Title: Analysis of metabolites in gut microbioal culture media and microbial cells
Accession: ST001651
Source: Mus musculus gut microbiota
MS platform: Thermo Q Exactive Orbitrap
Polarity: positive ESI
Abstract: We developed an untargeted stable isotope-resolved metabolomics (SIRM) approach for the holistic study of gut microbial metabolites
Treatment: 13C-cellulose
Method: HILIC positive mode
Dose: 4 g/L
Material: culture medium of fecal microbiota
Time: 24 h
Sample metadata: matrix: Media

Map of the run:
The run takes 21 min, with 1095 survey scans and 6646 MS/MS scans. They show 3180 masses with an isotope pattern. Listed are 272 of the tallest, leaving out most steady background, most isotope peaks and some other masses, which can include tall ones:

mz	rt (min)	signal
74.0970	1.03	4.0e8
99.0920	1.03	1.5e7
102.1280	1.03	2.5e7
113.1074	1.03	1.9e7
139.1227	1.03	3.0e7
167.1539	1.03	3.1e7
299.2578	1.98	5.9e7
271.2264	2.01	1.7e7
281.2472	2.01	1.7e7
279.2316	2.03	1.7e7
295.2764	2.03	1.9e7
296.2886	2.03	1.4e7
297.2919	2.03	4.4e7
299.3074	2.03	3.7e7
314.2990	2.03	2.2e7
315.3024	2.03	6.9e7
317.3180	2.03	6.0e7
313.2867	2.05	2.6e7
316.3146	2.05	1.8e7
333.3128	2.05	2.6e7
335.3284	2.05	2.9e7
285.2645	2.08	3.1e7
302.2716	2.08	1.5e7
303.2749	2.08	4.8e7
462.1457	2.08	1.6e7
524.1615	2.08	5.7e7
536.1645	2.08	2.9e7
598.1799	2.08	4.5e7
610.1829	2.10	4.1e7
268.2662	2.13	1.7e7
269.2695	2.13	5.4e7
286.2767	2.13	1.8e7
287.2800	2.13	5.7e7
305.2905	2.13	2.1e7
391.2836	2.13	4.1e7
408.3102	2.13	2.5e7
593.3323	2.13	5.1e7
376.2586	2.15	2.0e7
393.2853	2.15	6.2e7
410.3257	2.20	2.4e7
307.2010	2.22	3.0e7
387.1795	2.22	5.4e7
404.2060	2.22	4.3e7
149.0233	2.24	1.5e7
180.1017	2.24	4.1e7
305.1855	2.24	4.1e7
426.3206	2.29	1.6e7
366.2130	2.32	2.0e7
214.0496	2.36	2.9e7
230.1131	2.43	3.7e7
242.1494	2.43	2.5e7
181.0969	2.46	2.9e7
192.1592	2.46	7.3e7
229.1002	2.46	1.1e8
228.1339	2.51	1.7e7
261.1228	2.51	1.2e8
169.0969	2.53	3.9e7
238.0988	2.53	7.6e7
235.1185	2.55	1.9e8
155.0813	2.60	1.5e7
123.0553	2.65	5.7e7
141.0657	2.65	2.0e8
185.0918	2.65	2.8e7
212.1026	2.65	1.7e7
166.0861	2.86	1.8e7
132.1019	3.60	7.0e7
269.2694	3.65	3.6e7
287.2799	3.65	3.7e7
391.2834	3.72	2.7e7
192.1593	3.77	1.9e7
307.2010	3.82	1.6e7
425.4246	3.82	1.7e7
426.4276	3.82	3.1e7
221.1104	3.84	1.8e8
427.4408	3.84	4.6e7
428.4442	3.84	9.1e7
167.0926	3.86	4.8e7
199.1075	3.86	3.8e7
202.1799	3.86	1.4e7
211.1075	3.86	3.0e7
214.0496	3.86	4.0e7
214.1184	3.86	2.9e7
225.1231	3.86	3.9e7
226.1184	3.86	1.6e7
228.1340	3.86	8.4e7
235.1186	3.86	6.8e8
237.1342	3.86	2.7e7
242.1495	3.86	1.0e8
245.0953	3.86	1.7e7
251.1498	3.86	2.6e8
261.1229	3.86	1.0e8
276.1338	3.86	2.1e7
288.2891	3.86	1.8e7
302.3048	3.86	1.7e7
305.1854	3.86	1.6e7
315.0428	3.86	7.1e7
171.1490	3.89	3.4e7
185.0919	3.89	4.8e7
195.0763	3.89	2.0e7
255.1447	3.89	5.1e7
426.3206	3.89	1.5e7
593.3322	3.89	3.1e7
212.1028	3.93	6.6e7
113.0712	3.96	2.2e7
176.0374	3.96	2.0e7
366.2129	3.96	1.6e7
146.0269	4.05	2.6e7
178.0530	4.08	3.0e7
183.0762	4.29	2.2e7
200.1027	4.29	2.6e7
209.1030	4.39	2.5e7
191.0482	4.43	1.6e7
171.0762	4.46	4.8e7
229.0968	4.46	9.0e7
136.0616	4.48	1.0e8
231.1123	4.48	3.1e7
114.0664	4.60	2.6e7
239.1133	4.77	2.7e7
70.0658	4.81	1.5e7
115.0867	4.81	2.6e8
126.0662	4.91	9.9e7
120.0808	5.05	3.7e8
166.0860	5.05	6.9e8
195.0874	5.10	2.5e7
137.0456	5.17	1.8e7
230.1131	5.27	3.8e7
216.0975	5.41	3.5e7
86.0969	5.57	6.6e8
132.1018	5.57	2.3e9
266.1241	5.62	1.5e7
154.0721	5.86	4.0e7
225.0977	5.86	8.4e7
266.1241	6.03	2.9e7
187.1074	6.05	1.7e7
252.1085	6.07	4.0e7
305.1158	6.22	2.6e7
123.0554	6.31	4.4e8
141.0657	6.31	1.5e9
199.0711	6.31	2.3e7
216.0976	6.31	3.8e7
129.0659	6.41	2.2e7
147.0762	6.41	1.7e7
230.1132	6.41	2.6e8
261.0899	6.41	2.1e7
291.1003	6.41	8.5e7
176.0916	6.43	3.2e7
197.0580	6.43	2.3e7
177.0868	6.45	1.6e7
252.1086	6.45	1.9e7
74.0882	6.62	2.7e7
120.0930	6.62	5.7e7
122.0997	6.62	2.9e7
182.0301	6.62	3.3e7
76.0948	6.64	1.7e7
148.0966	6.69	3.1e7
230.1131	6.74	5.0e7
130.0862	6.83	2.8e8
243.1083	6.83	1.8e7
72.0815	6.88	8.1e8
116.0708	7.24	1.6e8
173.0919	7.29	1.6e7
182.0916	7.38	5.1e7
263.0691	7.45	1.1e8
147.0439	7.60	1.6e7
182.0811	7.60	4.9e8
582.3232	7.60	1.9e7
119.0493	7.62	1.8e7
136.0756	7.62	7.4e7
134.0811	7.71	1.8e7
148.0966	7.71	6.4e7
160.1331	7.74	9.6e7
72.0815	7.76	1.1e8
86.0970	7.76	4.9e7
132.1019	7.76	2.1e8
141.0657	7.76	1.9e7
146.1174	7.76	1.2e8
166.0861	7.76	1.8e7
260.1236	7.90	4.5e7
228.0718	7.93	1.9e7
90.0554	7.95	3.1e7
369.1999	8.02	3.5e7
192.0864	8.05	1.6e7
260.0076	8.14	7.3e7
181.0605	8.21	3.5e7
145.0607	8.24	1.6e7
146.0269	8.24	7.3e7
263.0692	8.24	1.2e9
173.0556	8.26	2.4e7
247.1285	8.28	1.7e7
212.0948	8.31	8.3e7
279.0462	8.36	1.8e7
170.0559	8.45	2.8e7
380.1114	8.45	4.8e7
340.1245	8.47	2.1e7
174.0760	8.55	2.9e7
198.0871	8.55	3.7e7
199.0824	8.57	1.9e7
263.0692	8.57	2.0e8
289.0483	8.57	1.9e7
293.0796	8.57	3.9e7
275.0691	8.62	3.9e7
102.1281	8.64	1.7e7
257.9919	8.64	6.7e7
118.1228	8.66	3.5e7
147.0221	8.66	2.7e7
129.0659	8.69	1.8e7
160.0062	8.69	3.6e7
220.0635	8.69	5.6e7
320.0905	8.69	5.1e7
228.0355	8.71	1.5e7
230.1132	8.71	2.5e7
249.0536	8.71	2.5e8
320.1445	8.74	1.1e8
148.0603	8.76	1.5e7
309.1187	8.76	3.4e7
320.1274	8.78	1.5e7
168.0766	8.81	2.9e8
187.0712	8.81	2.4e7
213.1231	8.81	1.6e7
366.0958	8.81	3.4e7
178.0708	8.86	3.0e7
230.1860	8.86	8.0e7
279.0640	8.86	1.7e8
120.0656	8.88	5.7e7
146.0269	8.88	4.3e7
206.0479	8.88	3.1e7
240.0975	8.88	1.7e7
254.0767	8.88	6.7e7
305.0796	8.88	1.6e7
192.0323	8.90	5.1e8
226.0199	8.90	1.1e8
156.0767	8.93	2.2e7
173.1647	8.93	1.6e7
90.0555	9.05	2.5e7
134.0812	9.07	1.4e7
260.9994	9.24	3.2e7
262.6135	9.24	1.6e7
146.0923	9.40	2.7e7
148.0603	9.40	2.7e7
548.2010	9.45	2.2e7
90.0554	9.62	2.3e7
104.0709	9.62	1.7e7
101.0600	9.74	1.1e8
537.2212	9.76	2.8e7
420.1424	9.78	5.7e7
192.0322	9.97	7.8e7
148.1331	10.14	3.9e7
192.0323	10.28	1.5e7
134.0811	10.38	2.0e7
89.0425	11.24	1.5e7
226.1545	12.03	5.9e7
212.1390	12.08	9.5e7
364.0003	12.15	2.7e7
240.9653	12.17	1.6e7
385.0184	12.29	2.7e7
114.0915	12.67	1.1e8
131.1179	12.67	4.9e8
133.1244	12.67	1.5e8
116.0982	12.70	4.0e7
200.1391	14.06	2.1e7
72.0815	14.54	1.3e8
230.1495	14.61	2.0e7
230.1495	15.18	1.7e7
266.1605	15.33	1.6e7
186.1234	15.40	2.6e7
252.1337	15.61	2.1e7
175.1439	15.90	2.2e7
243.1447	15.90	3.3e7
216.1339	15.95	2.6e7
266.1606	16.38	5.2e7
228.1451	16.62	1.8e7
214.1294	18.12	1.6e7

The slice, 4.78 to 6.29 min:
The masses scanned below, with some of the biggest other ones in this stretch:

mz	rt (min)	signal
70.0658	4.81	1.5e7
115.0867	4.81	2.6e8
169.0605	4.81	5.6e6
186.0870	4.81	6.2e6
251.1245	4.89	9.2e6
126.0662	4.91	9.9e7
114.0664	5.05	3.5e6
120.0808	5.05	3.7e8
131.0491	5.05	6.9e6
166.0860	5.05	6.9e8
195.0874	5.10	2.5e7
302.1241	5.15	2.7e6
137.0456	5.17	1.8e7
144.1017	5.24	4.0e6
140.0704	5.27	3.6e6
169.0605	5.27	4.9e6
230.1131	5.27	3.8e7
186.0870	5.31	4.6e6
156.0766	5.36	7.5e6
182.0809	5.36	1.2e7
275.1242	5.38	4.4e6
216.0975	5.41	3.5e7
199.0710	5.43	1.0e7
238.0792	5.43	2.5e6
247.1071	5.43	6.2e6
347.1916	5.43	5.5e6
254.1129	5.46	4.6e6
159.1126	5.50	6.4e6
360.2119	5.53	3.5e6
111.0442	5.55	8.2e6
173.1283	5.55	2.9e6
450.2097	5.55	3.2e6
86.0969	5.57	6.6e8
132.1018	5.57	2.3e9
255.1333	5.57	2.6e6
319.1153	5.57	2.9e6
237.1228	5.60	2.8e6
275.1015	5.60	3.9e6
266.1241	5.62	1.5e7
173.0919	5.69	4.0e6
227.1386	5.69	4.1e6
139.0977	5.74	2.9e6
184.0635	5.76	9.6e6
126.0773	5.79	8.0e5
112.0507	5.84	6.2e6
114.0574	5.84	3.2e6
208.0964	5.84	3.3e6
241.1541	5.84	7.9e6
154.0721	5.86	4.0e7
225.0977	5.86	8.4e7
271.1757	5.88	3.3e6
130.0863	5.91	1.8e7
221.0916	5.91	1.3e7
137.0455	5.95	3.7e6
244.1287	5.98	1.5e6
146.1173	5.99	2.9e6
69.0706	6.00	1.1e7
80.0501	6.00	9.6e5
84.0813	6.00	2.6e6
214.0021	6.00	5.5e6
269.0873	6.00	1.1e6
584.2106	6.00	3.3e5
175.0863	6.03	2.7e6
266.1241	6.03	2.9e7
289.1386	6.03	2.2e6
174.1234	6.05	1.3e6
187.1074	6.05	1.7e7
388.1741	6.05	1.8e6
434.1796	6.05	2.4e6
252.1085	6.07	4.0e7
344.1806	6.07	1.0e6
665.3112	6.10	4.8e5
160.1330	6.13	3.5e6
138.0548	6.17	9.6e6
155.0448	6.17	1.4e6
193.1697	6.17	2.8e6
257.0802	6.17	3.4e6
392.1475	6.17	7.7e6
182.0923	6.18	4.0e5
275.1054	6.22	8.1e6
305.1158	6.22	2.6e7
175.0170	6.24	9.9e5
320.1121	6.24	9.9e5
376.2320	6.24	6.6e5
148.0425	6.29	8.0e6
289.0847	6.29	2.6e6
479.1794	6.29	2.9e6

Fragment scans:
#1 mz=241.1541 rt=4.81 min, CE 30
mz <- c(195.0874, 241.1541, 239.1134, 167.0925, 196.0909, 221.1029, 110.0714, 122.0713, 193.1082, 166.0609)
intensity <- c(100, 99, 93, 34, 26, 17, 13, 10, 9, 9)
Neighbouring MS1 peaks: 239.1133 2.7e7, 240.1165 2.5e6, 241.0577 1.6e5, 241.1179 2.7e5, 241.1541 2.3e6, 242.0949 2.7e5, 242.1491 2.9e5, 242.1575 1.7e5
Unassigned.

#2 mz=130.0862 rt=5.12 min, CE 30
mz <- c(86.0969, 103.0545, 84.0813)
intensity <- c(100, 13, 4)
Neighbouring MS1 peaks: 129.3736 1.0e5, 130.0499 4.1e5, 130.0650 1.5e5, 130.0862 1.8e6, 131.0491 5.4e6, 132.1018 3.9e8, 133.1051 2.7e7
The ion is C6H12NO2+.
Peaks: 86.0969: C5H12N+ (loss of CO2)

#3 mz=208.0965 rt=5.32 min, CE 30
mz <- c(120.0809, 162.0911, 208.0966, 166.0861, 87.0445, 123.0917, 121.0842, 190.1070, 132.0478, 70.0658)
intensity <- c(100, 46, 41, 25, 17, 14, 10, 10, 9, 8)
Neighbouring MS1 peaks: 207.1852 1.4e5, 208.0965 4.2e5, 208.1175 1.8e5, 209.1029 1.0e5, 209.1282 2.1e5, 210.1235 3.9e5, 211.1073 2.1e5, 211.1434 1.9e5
Likely formula C11H13NO3 ([M+H]+, ion C11H14NO3+). Class: Carboxylic acids and derivatives.
Ranked candidates for C11H13NO3 [M+H]+: N-acetylphenylalanine, CC(=O)NC(Cc1ccccc1)C(=O)O: 34%; something else: 66%
Peaks: 208.0966: precursor; 166.0861: C9H12NO2+ (loss of C2H2O); 162.0911: C10H12NO+ (loss of CH2O2); 120.0809: C8H10N+ (loss of C3H4O3); 87.0445: C4H7O2+; 70.0658: C4H8N+

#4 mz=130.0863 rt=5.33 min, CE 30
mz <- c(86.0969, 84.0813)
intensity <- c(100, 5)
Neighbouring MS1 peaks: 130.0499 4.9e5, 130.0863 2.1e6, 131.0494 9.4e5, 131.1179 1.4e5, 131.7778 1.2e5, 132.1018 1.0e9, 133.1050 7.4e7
The ion is C6H12NO2+.
Peaks: 86.0969: C5H12N+ (loss of CO2); 84.0813: C5H10N+ (loss of CH2O2)

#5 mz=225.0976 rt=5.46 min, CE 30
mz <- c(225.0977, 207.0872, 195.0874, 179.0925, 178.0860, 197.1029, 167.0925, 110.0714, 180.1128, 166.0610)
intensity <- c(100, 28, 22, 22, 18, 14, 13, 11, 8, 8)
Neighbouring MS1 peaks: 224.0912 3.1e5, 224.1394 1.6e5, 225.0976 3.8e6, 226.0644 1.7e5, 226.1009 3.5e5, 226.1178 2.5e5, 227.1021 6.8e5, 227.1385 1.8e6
Likely formula C9H12N4O3 ([M+H]+, ion C9H13N4O3+).
Ranked candidates for C9H12N4O3 [M+H]+: O=C1NC(Cc2cnc[nH]2)C(=O)NC1CO (in silico): 15%; something else: 85%
Peaks: 225.0977: precursor; 207.0872: C9H11N4O2+ (loss of H2O); 197.1029: C8H13N4O2+ (loss of CO); 195.0874: C8H11N4O2+ (loss of CH2O); 179.0925: C8H11N4O+ (loss of CH2O2); 178.0860: C8H10N4O+•; 167.0925: C7H11N4O+ (loss of C2H2O2); 166.0610: C7H8N3O2+ (loss of C2H5NO); 110.0714: C5H8N3+

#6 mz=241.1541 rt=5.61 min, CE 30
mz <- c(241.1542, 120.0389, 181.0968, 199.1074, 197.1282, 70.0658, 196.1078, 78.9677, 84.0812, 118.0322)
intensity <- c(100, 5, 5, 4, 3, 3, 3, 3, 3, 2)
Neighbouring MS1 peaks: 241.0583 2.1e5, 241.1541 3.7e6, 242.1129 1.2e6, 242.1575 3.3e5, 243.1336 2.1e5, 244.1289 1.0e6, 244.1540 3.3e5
Tentative composition C12H21N2O3+. The call may need more than this one scan.
Peaks: 241.1542: precursor; 199.1074: C9H15N2O3+ (loss of C3H6); 197.1282: C10H17N2O2+ (loss of C2H4O); 181.0968: C9H13N2O2+ (loss of C3H8O); 84.0812: C5H10N+; 70.0658: C4H8N+

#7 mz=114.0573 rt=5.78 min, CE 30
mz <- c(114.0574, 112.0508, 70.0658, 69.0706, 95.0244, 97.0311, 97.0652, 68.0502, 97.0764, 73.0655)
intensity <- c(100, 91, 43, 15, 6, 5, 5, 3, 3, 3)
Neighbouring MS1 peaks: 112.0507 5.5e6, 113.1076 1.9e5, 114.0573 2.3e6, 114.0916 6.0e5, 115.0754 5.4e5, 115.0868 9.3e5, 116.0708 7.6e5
Tentative composition C4H6N3O+. The selected precursor is its M+2 isotope peak.

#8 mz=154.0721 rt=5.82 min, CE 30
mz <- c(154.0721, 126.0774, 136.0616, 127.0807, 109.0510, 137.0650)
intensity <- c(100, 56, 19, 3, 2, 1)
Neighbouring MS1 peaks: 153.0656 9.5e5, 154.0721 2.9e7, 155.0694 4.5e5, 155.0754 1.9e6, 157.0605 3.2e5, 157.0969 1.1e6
Level 2: C5H7N5O | [M+H]+ | c1(NC=O)c(N)ncnc1N. Belongs to Organoheterocyclic compounds / Diazines.
Peaks: 154.0721: precursor; 136.0616: C5H6N5+ (loss of H2O); 109.0510: C4H5N4+ (loss of CH3NO)

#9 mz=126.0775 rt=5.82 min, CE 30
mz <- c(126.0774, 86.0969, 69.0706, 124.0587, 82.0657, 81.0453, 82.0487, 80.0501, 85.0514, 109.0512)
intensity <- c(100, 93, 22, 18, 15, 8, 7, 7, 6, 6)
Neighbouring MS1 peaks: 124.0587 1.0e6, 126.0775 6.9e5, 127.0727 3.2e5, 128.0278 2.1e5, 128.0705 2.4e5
Comes out with scan 8, whose fragments include this mass, so it may be a piece formed before the scan. From this scan alone: Tentative composition C4H8N5+. May be an in-source fragment. Much of the strong signal is not assigned to this ion.

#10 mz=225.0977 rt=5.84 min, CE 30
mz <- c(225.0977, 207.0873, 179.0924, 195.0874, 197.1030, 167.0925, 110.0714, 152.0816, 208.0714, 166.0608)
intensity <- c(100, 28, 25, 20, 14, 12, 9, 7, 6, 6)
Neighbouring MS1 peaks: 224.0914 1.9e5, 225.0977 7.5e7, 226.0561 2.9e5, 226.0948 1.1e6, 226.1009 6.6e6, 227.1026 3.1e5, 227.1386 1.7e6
Likely formula C9H12N4O3 ([M+H]+, ion C9H13N4O3+). Class: Carboxylic acids and derivatives.
Ranked candidates for C9H12N4O3 [M+H]+: O=C1NC(Cc2cnc[nH]2)C(=O)NC1CO (in silico): 15%; something else: 85%
Peaks: 225.0977: precursor; 208.0714: C9H10N3O3+ (loss of NH3); 207.0873: C9H11N4O2+ (loss of H2O); 197.1030: C8H13N4O2+ (loss of CO); 195.0874: C8H11N4O2+ (loss of CH2O); 179.0924: C8H11N4O+ (loss of CH2O2); 167.0925: C7H11N4O+ (loss of C2H2O2); 166.0608: C7H8N3O2+ (loss of C2H5NO); 152.0816: C7H10N3O+ (loss of C2H3NO2); 110.0714: C5H8N3+

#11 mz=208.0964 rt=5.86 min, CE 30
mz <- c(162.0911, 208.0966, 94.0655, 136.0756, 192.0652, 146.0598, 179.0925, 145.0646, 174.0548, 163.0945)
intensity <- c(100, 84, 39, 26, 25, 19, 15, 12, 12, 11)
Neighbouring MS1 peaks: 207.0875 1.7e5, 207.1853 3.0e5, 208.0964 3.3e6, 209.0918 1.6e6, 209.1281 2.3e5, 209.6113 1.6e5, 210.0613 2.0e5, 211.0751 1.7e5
Likely formula C11H13NO3 ([M+H]+, ion C11H14NO3+).
Peaks: 208.0966: precursor; 192.0652: C10H10NO3+ (loss of CH4); 174.0548: C10H8NO2+; 162.0911: C10H12NO+ (loss of CH2O2); 146.0598: C9H8NO+ (loss of C2H6O2); 145.0646: C10H9O+ (loss of CH5NO2); 136.0756: C8H10NO+ (loss of C3H4O2); 94.0655: C6H8N+

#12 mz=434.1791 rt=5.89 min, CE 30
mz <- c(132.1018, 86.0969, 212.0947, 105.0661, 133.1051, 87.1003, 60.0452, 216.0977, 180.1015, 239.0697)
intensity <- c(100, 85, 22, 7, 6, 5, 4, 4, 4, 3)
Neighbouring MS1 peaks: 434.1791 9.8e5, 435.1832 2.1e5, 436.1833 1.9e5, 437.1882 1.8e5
Small ions: 105.0661 C3H9N2O2+, 86.0969 C5H12N+. Commonly read as 86.0969 (leucine or isoleucine immonium), though other structures fit. Formula candidates: C21H25N5NaO4+, score 0.16.

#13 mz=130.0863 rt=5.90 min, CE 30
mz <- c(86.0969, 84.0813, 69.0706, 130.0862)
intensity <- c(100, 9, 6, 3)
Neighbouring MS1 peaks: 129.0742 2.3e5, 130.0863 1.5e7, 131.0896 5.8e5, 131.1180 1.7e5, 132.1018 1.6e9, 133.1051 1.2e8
The ion is C6H12NO2+.
Peaks: 130.0862: precursor; 86.0969: C5H12N+ (loss of CO2); 84.0813: C5H10N+ (loss of CH2O2); 69.0706: C5H9+ (loss of CH3NO2)

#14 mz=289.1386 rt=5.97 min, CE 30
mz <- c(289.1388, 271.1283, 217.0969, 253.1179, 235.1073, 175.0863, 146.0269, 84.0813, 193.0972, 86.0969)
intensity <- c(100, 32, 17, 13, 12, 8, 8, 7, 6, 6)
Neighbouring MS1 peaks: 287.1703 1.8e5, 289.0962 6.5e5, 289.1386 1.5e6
Likely formula C12H20N2O6 ([M+H]+, ion C12H21N2O6+). Class: Diazines.
Ranked candidates for C12H20N2O6 [M+H]+: 4-[6-(2,3,4-trihydroxybutyl)pyrazin-2-yl]butane-1,2,3-triol, OCC(O)C(O)Cc1cncc(CC(O)C(O)CO)n1: 13%; 1-[5-(3,4-dihydroxybutyl)pyrazin-2-yl]butane-1,2,3,4-tetrol, OCC(O)CCc1cnc(C(O)C(O)C(O)CO)cn1: 9%; 4-[5-(2,3,4-trihydroxybutyl)pyrazin-2-yl]butane-1,2,3-triol, OCC(O)C(O)Cc1cnc(CC(O)C(O)CO)cn1 (in silico): 6%; 1-[5-(4,4-dihydroxybutyl)pyrazin-2-yl]butane-1,2,3,4-tetrol, OCC(O)C(O)C(O)c1cnc(CCCC(O)O)cn1: 3%; something else: 69%
Peaks: 289.1388: precursor; 271.1283: C12H19N2O5+ (loss of H2O); 253.1179: C12H17N2O4+ (loss of 2 H2O); 235.1073: C12H15N2O3+ (loss of 3 H2O); 217.0969: C12H13N2O2+; 193.0972: C10H13N2O2+; 175.0863: C10H11N2O+; 86.0969: C5H12N+; 84.0813: C5H10N+

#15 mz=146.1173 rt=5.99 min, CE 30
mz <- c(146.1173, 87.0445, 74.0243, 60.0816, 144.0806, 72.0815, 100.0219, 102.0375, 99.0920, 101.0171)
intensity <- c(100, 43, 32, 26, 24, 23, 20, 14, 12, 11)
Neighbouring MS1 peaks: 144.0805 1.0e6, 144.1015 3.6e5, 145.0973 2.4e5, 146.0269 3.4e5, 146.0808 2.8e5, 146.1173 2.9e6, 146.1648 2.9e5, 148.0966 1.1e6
The ion is C7H16NO2+.
Peaks: 146.1173: precursor; 87.0445: C4H7O2+ (loss of C3H9N); 74.0243: C2H4NO2+ (loss of C5H12); 72.0815: C4H10N+ (loss of C3H6O2); 60.0816: C3H10N+ (loss of C4H6O2)

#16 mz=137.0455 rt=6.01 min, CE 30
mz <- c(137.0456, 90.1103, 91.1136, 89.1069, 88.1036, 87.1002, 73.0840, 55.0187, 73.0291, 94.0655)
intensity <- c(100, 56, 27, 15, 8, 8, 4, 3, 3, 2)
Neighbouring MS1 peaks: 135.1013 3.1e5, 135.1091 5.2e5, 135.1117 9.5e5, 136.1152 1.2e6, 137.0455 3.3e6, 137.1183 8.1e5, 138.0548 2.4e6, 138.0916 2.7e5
Tentative composition C5H5N4O+.

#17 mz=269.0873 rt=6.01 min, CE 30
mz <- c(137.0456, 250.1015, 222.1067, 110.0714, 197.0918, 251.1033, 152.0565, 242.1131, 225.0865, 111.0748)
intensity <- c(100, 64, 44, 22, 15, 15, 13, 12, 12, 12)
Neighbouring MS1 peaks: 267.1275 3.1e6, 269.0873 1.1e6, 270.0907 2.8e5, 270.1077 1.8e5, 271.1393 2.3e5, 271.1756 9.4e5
Tentative composition C10H13N4O5+.

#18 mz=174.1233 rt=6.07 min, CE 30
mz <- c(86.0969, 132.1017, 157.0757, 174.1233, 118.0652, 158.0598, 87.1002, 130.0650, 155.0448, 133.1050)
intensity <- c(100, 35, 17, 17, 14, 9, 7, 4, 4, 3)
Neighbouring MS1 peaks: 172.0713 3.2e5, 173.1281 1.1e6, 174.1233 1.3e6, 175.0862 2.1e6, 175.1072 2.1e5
Likely formula C7H15N3O2 ([M+H]+, ion C7H16N3O2+). Class: Carboxylic acids and derivatives.
Ranked candidates for C7H15N3O2 [M+H]+: N-amidino-leucine, CC(C)CC(NC(=N)N)C(=O)O: 35%; N-amidino-isoleucine, CCC(C)C(NC(=N)N)C(=O)O: 8%; something else: 57%
Peaks: 174.1233: precursor; 132.1017: C6H14NO2+ (loss of CH2N2); 86.0969: C5H12N+ (loss of C2H4N2O2)

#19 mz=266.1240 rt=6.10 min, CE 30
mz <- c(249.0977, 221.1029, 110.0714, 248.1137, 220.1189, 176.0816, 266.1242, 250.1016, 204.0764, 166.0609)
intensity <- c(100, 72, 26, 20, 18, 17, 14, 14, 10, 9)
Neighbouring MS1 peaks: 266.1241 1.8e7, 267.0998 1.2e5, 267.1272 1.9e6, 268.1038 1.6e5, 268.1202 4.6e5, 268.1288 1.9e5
Likely formula C11H15N5O3 ([M+H]+, ion C11H16N5O3+). Class: Carboxylic acids and derivatives.
Ranked candidates: NC(=O)CCC1NC(=O)C(Cc2cnc[nH]2)NC1=O as [M+H]+ (in silico): 19%; glutaminylhistidine, NC(=O)CCC(N)C(=O)NC(Cc1cnc[nH]1)C(=O)O as [M+H-H2O]+: 4%; something else: 77%
Peaks: 266.1242: precursor; 249.0977: C11H13N4O3+ (loss of NH3); 248.1137: C11H14N5O2+ (loss of H2O); 221.1029: C10H13N4O2+ (loss of CH3NO); 220.1189: C10H14N5O+ (loss of CH2O2); 204.0764: C10H10N3O2+ (loss of CH6N2O); 176.0816: C9H10N3O+ (loss of C2H6N2O2); 166.0609: C7H8N3O2+; 110.0714: C5H8N3+

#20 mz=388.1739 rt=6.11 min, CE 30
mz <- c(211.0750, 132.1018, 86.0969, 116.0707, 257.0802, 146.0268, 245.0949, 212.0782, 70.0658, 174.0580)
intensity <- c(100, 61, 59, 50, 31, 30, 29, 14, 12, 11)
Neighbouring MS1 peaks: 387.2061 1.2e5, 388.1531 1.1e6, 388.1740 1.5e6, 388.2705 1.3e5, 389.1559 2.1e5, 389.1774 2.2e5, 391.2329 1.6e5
Small ions: 116.0707 C5H10NO2+, 86.0969 C5H12N+, 70.0658 C4H8N+. Commonly read as 86.0969 (leucine or isoleucine immonium), though other structures fit.

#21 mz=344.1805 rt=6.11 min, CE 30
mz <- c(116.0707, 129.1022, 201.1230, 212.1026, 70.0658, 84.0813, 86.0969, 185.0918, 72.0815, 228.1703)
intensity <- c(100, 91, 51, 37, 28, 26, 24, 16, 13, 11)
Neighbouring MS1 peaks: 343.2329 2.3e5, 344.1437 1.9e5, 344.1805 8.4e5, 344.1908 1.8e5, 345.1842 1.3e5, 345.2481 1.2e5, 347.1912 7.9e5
[M+H]+ of C15H25N3O6; a weak lead is Glu-Val-Pro, CC(C)C(NC(=O)C(N)CCC(=O)O)C(=O)N1CCCC1C(=O)O or something close to it. Class: Carboxylic acids and derivatives.
Ranked candidates for C15H25N3O6 [M+H]+: Glu-Val-Pro, CC(C)C(NC(=O)C(N)CCC(=O)O)C(=O)N1CCCC1C(=O)O: 20%; something else: 80%
Peaks: 228.1703: C11H22N3O2+; 212.1026: C9H14N3O3+; 201.1230: C9H17N2O3+; 185.0918: C8H13N2O3+; 129.1022: C6H13N2O+; 116.0707: C5H10NO2+; 86.0969: C5H12N+; 84.0813: C5H10N+; 72.0815: C4H10N+; 70.0658: C4H8N+

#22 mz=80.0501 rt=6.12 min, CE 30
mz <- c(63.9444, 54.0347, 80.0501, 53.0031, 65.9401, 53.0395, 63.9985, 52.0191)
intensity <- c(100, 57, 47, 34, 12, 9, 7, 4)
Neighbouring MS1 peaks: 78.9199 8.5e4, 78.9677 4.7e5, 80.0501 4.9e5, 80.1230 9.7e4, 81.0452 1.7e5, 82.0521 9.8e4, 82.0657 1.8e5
Small ions: 54.0347 C3H4N+, 53.0395 C4H5+.

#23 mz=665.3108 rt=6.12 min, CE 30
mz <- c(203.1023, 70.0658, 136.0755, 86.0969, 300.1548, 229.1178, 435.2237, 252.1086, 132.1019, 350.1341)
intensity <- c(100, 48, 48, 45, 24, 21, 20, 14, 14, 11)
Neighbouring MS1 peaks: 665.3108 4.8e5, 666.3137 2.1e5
Likely formula C30H44N6O11 ([M+H]+, ion C30H45N6O11+). Class: Polypeptides.
Ranked candidates for C30H44N6O11 [M+H]+: CC(C)CC(N)C(=O)NC(CC(=O)O)C(=O)NC(C)C(=O)NC(Cc1ccc(O)cc1)C(=O)N1CCCC1C(=O)NC(CO)C(=O)O (in silico): 14%; something else: 86%
Peaks: 229.1178: C10H17N2O4+; 203.1023: C8H15N2O4+; 136.0755: C8H10NO+; 132.1019: C6H14NO2+; 86.0969: C5H12N+; 70.0658: C4H8N+

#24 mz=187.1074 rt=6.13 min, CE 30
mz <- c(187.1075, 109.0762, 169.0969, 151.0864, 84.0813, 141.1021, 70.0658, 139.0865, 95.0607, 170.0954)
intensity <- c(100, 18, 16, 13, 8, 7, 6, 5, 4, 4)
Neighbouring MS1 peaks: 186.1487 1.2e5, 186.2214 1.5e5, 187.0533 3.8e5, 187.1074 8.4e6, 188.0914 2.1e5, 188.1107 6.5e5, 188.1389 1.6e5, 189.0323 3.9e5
The ion is C8H15N2O3+.
Peaks: 187.1075: precursor; 169.0969: C8H13N2O2+ (loss of H2O); 151.0864: C8H11N2O+ (loss of 2 H2O); 141.1021: C7H13N2O+ (loss of CH2O2); 139.0865: C7H11N2O+ (loss of CH4O2); 109.0762: C6H9N2+ (loss of C2H6O3); 95.0607: C5H7N2+ (loss of C3H8O3); 84.0813: C5H10N+; 70.0658: C4H8N+

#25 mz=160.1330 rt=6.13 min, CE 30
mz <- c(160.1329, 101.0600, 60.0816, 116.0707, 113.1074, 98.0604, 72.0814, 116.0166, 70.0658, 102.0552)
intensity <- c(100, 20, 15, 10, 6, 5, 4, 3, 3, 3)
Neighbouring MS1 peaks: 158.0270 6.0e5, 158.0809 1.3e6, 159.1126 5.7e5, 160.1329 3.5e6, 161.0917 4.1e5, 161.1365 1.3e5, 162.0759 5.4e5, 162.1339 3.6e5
The ion is C8H18NO2+.
Peaks: 160.1329: precursor; 116.0707: C5H10NO2+ (loss of C3H8); 102.0552: C4H8NO2+ (loss of C4H10); 101.0600: C5H9O2+ (loss of C3H9N); 98.0604: C5H8NO+; 72.0814: C4H10N+ (loss of C4H8O2); 70.0658: C4H8N+ (loss of C4H10O2); 60.0816: C3H10N+

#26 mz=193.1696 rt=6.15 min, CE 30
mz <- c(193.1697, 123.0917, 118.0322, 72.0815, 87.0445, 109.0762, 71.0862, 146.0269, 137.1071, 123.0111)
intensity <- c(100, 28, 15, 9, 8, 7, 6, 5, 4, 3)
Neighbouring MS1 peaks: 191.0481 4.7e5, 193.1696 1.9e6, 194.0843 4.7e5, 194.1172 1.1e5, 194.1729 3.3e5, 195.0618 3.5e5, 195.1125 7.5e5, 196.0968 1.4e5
The ion is C12H21N2+.
Peaks: 193.1697: precursor; 137.1071: C8H13N2+ (loss of C4H8); 123.0917: C7H11N2+ (loss of C5H10); 109.0762: C6H9N2+ (loss of C6H12); 72.0815: C4H10N+; 71.0862: C5H11+

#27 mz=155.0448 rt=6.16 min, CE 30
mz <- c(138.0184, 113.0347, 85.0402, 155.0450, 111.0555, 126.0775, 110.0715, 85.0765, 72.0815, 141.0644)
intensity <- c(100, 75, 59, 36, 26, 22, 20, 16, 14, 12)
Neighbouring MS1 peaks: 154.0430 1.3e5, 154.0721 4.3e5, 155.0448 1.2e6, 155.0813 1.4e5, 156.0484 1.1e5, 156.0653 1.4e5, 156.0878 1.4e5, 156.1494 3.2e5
The ion is C6H7N2O3+.
Peaks: 155.0450: precursor; 138.0184: C6H4NO3+ (loss of NH3); 113.0347: C4H5N2O2+ (loss of C2H2O); 111.0555: C5H7N2O+ (loss of CO2); 85.0402: C3H5N2O+ (loss of C3H2O2)

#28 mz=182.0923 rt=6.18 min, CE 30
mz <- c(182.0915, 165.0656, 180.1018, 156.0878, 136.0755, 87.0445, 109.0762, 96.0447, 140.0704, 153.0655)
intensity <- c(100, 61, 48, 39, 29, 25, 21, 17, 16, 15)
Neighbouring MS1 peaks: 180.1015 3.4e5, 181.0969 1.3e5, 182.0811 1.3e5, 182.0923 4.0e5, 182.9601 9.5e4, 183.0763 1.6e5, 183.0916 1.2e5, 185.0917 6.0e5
The ion is C8H12N3O2+.
Peaks: 182.0915: precursor; 165.0656: C8H9N2O2+ (loss of NH3); 153.0655: C7H9N2O2+ (loss of CH3N); 140.0704: C7H10NO2+ (loss of CH2N2); 109.0762: C6H9N2+ (loss of C2H3NO2); 96.0447: C5H6NO+ (loss of C3H6N2O); 87.0445: C4H7O2+ (loss of C4H5N3)

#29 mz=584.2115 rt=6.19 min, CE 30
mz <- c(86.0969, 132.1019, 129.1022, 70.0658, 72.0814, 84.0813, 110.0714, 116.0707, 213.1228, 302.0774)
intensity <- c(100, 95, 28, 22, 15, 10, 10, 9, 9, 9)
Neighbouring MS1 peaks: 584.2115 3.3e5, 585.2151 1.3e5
Small ions: 116.0707 C5H10NO2+, 110.0714 C5H8N3+, 86.0969 C5H12N+, 84.0813 C5H10N+, 72.0814 C4H10N+, 70.0658 C4H8N+. Commonly read as 86.0969 (leucine or isoleucine immonium), 70.0658 (proline immonium), though other structures fit. Formula candidates: C32H31FN5O3S+, score 0.17.

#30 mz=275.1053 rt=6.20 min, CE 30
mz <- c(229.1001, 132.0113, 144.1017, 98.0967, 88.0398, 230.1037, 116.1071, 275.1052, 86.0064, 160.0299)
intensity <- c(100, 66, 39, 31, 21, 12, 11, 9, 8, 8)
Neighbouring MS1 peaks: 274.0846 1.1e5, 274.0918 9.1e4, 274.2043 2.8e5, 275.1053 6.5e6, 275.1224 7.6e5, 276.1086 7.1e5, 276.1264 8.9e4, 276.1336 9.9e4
Likely formula C11H18N2O4S ([M+H]+, ion C11H19N2O4S+). Class: Carboxylic acids and derivatives.
Peaks: 275.1052: precursor; 229.1001: C10H17N2O2S+ (loss of CH2O2); 144.1017: C7H14NO2+; 132.0113: C4H6NO2S+; 116.1071: C6H14NO+; 98.0967: C6H12N+; 88.0398: C3H6NO2+; 86.0064: C3H4NS+

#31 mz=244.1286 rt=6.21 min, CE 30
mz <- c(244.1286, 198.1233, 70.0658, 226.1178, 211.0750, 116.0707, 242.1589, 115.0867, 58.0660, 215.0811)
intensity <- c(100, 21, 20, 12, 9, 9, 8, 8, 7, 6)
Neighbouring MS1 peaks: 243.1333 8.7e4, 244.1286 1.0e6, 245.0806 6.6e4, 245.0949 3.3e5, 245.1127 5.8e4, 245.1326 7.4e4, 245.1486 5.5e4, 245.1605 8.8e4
Likely formula C10H17N3O4 ([M+H]+, ion C10H18N3O4+). Class: Carboxylic acids and derivatives.
Peaks: 244.1286: precursor; 226.1178: C10H16N3O3+ (loss of H2O); 198.1233: C9H16N3O2+ (loss of CH2O2); 116.0707: C5H10NO2+; 115.0867: C5H11N2O+; 70.0658: C4H8N+; 58.0660: C3H8N+

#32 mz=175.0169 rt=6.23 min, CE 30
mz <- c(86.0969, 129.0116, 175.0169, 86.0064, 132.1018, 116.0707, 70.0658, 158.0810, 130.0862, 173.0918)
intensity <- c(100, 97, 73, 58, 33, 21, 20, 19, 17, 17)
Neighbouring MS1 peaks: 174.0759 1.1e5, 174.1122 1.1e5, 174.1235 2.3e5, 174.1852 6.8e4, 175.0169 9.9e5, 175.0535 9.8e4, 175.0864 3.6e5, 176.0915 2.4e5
Tentative composition C5H7N2O3S+.

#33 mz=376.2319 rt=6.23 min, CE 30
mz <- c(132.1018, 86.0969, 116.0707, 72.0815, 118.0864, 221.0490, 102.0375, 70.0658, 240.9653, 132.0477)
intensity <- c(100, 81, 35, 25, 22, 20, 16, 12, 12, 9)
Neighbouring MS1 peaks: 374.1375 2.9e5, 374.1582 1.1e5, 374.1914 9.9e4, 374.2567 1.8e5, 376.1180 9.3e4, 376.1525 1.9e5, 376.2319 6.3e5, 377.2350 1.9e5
Tentative composition C18H34NO7+.
Ranked candidates for C18H33NO7 [M+H]+: CC(C)CC(NC(=O)CCCCCCCC(=O)OCC(O)CO)C(=O)O (in silico): 11%; something else: 89%
Peaks: 132.1018: C6H14NO2+; 118.0864: C5H12NO2+; 116.0707: C5H10NO2+; 86.0969: C5H12N+; 72.0815: C4H10N+; 70.0658: C4H8N+

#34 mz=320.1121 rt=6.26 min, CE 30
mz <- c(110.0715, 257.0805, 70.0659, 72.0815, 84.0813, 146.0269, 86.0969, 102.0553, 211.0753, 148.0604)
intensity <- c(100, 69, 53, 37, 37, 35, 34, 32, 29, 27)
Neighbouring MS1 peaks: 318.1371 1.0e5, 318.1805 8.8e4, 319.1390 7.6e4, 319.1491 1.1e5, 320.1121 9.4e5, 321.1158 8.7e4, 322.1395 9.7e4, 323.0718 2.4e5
Tentative composition C14H19NNaO6+. The call may need more than this one scan.

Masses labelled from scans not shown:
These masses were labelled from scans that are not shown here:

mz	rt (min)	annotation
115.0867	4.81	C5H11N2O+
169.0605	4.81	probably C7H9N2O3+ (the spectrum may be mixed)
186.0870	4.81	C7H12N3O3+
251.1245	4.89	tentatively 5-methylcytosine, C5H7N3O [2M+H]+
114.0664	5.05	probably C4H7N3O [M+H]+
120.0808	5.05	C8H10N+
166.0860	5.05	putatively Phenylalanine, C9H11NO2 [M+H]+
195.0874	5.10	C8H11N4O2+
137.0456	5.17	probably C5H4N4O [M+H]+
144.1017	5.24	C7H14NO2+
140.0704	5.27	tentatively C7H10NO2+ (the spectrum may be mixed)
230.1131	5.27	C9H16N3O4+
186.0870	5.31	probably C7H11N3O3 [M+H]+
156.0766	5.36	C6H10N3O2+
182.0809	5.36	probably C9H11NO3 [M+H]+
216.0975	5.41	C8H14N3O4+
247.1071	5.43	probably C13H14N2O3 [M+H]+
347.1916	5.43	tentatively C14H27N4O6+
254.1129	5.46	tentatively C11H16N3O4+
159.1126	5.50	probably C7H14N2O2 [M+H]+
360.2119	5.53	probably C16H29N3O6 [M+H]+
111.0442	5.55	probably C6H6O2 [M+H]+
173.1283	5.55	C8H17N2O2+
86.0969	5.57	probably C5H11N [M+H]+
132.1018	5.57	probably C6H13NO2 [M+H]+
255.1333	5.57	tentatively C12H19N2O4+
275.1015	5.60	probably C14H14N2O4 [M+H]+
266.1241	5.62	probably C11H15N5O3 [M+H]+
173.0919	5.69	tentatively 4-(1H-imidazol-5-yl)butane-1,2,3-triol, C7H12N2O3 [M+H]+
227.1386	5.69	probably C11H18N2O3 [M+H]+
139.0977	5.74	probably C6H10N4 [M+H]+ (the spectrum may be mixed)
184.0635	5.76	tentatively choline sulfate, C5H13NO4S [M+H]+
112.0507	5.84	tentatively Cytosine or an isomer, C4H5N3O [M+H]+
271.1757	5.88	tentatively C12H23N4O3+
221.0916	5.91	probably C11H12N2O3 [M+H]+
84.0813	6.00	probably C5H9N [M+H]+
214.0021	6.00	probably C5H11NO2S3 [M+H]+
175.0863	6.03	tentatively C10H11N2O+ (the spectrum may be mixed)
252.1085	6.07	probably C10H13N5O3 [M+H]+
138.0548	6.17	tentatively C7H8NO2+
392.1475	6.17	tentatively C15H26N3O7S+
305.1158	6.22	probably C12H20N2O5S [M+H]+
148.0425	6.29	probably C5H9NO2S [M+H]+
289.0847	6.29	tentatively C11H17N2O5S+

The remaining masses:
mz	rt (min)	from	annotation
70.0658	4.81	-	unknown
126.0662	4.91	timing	probably [M+H]+ of the molecule that gives 251.1245 (tentatively 5-methylcytosine)
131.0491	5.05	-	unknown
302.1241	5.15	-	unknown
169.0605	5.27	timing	probably [M+H-NH3]+ of the molecule that gives 186.0870 (C7H11N3O3)
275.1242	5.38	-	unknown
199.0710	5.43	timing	probably [M+H-NH3]+ of the molecule that gives 216.0975 (C8H13N3O4)
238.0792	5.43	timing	probably [M+Na]+ of the molecule that gives 216.0975 (C8H13N3O4)
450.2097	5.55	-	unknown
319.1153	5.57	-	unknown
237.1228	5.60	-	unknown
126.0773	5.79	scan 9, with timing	C4H8N5+, probably an in-source fragment of the molecule that gives 154.0721 (putatively Nc1ncnc(N)c1NC=O)
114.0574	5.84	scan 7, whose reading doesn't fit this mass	unknown
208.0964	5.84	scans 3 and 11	probably C11H13NO3 [M+H]+
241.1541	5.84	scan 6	tentatively C12H21N2O3+
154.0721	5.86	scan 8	putatively Nc1ncnc(N)c1NC=O, C5H7N5O [M+H]+
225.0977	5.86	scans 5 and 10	probably C9H12N4O3 [M+H]+
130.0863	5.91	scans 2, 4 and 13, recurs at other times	C6H12NO2+ (perhaps background, or a peak's tail)
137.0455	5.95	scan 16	tentatively C5H5N4O+
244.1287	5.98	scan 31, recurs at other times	probably C10H17N3O4 [M+H]+ (perhaps background, or a peak's tail)
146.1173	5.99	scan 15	C7H16NO2+
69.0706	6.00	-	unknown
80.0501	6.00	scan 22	unknown
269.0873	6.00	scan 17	tentatively C10H13N4O5+
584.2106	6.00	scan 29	unknown
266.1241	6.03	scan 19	probably C11H15N5O3 [M+H]+
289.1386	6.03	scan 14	probably C12H20N2O6 [M+H]+
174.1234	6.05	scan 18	probably C7H15N3O2 [M+H]+
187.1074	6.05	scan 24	C8H15N2O3+
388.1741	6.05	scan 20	unknown
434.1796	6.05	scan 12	unknown
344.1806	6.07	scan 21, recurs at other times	tentatively Glu-Val-Pro or an isomer, C15H25N3O6 [M+H]+ (perhaps background, or a peak's tail)
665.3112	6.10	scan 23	probably C30H44N6O11 [M+H]+
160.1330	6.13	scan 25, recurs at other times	C8H18NO2+ (perhaps background, or a peak's tail)
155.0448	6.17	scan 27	C6H7N2O3+
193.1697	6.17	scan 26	C12H21N2+
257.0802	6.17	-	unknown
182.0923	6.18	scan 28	C8H12N3O2+
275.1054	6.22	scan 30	probably C11H18N2O4S [M+H]+
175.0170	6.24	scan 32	tentatively C5H7N2O3S+
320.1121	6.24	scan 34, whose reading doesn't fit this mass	unknown
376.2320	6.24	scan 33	tentatively C18H34NO7+
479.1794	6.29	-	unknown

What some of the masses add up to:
- At 4.89 min, 2 masses probably come from one molecule, tentatively 5-methylcytosine (C5H7N3O): 251.1245 [2M+H]+ and 126.0662 [M+H]+.
- At 5.31 min, 2 masses probably come from one molecule, C7H11N3O3: 186.0870 [M+H]+ and 169.0605 [M+H-NH3]+.
- At 5.41 min, 3 masses probably come from one molecule, C8H13N3O4: 216.0975 [M+H]+, 238.0792 [M+Na]+ and 199.0710 [M+H-NH3]+.
- At 5.86 min, 2 masses probably come from one molecule, putatively Nc1ncnc(N)c1NC=O (C5H7N5O): 154.0721 [M+H]+ and 126.0773 fragment.